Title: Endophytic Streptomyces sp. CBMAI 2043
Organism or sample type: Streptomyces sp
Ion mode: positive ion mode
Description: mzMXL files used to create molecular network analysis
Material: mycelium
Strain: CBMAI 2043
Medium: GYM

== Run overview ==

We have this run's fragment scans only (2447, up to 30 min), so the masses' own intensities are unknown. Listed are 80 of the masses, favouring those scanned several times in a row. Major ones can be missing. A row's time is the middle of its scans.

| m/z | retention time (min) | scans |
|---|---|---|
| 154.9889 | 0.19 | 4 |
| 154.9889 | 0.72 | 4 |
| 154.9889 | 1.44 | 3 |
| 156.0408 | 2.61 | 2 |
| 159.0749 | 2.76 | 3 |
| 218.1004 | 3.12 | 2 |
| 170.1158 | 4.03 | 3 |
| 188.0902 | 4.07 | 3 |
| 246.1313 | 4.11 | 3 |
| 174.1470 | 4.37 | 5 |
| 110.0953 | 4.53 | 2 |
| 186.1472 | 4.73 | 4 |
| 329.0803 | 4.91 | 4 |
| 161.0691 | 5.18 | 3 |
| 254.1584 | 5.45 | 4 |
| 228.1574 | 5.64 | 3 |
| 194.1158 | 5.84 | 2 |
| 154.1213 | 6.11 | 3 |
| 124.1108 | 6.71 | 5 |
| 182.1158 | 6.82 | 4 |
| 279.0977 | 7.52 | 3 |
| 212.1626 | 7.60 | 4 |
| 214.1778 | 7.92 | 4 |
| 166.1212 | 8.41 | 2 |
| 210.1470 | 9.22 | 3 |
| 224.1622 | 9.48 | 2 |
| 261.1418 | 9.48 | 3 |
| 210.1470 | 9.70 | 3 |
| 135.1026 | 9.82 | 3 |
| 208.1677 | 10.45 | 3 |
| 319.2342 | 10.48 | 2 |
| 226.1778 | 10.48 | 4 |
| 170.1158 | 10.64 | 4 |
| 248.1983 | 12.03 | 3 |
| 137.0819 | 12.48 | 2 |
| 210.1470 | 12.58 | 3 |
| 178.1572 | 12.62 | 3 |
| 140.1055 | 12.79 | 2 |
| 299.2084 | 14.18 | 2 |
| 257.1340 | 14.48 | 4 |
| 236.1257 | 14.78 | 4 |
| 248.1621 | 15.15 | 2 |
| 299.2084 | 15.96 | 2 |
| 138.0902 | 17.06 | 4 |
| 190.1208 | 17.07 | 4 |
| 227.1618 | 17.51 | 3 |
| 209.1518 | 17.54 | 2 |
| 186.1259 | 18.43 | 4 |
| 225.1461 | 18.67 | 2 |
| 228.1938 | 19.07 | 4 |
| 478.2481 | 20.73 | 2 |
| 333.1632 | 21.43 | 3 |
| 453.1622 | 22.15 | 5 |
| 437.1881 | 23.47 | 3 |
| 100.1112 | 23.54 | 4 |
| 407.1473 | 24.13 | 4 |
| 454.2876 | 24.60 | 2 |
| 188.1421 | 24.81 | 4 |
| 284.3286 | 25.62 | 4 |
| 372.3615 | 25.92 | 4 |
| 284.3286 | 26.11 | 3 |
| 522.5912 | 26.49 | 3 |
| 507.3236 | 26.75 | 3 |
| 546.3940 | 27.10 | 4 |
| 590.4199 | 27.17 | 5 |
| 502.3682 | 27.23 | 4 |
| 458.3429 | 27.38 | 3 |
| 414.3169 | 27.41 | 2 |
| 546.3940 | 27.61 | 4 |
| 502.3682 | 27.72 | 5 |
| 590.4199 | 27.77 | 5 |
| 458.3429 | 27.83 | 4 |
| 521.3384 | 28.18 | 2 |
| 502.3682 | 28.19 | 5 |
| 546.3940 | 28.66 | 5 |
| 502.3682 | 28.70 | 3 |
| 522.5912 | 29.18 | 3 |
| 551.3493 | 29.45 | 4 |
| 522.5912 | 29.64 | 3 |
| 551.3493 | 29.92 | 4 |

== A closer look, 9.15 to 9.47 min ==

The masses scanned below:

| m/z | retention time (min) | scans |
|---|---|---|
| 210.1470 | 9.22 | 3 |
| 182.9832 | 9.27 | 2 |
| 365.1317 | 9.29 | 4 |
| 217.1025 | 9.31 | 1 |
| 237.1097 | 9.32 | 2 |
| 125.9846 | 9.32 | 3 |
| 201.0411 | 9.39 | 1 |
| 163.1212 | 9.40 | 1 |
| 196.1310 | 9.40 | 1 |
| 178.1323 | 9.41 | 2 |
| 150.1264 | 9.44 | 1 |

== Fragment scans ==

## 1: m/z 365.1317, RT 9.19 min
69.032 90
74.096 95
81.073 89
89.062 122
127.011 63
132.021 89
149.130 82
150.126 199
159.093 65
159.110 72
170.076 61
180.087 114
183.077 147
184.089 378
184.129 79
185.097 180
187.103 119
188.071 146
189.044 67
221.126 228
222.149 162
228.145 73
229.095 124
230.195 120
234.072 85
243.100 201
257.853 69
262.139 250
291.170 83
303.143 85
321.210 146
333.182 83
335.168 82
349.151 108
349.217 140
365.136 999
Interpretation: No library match. No formula scored well. Fragments with one fitting formula: 74.096 C4H12N+.

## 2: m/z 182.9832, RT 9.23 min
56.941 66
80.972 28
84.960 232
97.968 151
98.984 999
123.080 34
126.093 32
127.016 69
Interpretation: Likely inorganic or metal-containing ion. Estimated probability 0.80.

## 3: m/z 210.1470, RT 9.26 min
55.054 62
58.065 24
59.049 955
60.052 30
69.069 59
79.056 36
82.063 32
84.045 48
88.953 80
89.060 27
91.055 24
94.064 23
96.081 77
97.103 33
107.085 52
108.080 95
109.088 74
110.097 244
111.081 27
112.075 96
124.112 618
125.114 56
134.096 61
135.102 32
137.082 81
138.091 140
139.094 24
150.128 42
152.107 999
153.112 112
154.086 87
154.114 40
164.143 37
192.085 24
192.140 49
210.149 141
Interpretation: Composition C12H20NO2+; not identified further. Estimated probability 0.99.
Peak assignments:
- 55.054 = C4H7+
- 59.049 = C3H7O+
- 69.069 = C5H9+
- 84.045 = C4H6NO+
- 96.081 = C6H10N+
- 107.085 = C8H11+
- 108.080 = C7H10N+
- 110.097 = C7H12N+
- 112.075 = C6H10NO+ (C6H10O lost)
- 124.112 = C8H14N+ (C4H6O2 lost)
- 134.096 = C9H12N+ (C3H8O2 lost)
- 138.091 = C8H12NO+ (C4H8O lost)
- 150.128 = C10H16N+ (C2H4O2 lost)
- 152.107 = C9H14NO+ (C3H6O lost)
- 154.086 = C8H12NO2+ (C4H8 lost)
- 210.149 = C12H20NO2+ (precursor)

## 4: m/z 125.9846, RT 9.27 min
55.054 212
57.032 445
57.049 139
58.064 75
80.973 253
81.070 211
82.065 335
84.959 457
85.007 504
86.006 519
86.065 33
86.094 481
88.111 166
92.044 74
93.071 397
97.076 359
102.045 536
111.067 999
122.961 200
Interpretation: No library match. No formula scored well.

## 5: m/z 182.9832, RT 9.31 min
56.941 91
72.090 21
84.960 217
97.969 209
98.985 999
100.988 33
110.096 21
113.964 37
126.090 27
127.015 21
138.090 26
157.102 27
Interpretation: Likely inorganic or metal-containing ion. Estimated probability 0.80.

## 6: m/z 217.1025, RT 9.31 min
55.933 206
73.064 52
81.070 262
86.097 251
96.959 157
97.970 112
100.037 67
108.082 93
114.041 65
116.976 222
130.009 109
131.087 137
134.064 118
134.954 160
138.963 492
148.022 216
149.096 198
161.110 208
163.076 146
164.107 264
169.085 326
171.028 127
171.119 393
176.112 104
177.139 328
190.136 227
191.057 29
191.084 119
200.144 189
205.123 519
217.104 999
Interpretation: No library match. No formula scored well. Fragments with one fitting formula: 81.070 C6H9+.

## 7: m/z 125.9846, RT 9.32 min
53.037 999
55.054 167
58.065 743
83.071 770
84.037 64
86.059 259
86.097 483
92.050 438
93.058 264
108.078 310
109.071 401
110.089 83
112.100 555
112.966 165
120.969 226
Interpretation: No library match. No formula scored well.

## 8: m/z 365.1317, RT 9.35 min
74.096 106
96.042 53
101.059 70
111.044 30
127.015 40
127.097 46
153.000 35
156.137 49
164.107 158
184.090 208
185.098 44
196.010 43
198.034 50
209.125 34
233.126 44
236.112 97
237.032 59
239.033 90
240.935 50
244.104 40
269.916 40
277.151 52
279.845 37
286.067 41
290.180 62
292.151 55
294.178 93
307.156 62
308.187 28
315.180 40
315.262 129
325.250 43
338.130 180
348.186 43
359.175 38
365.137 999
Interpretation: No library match. No formula scored well. Fragments with one fitting formula: 164.107 C10H14NO+, 74.096 C4H12N+.

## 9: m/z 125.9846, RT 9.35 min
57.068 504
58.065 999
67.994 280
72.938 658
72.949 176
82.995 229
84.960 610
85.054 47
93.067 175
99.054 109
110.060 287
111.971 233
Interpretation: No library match. No formula scored well.

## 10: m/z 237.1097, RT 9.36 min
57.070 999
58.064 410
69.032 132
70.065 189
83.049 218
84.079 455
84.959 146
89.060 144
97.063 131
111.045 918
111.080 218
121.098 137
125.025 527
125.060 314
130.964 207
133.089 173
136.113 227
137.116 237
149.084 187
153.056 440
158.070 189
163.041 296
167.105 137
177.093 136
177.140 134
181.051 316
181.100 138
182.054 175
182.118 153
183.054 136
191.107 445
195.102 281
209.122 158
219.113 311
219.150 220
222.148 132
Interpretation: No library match. No formula scored well. Neutral losses: C2H2O to 195.102, CH2O2 to 191.107. Fragments with one fitting formula: 89.060 C4H9O2+, 83.049 C5H7O+, 70.065 C4H8N+, 57.070 C4H9+.

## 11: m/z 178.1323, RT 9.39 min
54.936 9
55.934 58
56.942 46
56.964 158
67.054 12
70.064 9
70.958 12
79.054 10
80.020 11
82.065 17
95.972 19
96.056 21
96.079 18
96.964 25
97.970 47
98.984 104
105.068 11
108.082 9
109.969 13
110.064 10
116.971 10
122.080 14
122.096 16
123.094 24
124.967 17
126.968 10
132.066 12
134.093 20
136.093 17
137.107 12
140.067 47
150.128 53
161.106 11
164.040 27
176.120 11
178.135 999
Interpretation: Best ion formula, uncertain: C10H16N3+. This spectrum alone may not be enough to confirm it.

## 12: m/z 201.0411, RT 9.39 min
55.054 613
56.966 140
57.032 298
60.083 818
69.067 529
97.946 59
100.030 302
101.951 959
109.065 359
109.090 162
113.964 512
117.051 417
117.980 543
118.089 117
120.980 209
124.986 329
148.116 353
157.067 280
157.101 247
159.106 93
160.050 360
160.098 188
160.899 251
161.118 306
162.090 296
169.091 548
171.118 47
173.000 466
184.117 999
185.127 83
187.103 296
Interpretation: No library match. No formula scored well. Fragments with one fitting formula: 109.065 C7H9O+, 55.054 C4H7+.

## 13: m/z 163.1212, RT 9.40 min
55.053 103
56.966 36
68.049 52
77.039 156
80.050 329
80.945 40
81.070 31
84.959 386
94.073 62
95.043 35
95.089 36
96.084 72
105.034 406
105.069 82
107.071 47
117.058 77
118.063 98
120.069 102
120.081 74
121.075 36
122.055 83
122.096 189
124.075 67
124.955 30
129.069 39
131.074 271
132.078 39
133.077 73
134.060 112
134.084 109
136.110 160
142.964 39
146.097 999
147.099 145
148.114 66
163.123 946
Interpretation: Likely formula C10H14N2 ([M+H]+, ion C10H15N2+). Estimated probability 0.83.
Peak assignments:
- 68.049 = C4H6N+ (C6H9N lost)
- 77.039 = C6H5+ (C4H10N2 lost)
- 80.050 = C5H6N+ (C5H9N lost)
- 120.069 = C7H8N2+•
- 120.081 = C8H10N+ (C2H5N lost)
- 122.096 = C8H12N+ (C2H3N lost)
- 131.074 = C9H9N+•
- 134.084 = C8H10N2+•
- 146.097 = C10H12N+ (NH3 lost)
- 163.123 = C10H15N2+ (precursor)

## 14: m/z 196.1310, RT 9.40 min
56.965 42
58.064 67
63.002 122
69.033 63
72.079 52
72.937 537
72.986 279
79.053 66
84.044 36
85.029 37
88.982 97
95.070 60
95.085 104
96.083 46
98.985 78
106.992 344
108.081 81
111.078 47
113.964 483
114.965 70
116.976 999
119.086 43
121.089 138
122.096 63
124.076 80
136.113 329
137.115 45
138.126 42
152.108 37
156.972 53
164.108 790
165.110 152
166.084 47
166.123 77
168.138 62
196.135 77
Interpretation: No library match. No formula scored well. Neutral losses: CH4O to 164.108. Fragments with one fitting formula: 122.096 C8H12N+, 95.085 C7H11+.

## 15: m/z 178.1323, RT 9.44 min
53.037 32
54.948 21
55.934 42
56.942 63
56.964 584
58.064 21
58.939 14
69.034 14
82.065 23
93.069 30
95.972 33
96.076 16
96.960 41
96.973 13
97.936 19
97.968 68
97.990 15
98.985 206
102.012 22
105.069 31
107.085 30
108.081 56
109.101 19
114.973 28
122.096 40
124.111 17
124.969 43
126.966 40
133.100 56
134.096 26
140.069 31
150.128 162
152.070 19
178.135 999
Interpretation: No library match. No formula scored well. Fragments with one fitting formula: 150.128 C10H16N+, 122.096 C8H12N+.

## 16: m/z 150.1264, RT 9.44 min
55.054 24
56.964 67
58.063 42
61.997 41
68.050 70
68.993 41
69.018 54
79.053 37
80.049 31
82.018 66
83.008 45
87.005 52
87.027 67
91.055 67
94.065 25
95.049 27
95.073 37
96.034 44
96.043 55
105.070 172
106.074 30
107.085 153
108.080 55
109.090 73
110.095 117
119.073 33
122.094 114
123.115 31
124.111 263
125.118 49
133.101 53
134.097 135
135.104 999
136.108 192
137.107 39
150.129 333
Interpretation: Composition C10H16N+; not identified further. Estimated probability 0.97.
Peak assignments:
- 68.050 = C4H6N+ (C6H10 lost)
- 91.055 = C7H7+ (C3H9N lost)
- 105.070 = C8H9+ (C2H7N lost)
- 107.085 = C8H11+ (C2H5N lost)
- 108.080 = C7H10N+ (C3H6 lost)
- 133.101 = C10H13+ (NH3 lost)
- 134.097 = C9H12N+ (CH4 lost)
- 135.104 = C9H13N+•
- 150.129 = C10H16N+ (precursor)

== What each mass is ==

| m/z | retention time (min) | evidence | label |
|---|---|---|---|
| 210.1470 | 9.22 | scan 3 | C12H20NO2+ |
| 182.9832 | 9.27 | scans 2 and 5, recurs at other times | probably an inorganic or metal-containing ion (perhaps background, or a peak's tail) |
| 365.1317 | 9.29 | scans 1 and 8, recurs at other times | no label (perhaps background, or a peak's tail) |
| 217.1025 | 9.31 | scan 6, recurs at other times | no label (perhaps background, or a peak's tail) |
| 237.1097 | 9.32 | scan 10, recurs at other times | no label (perhaps background, or a peak's tail) |
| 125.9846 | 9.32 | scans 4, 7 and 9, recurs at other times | no label (perhaps background, or a peak's tail) |
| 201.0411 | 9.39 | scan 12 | no label |
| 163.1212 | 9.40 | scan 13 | probably C10H14N2 [M+H]+ |
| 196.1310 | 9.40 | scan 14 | no label |
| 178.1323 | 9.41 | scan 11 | tentatively C10H16N3+ |
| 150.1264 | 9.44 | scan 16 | C10H16N+ |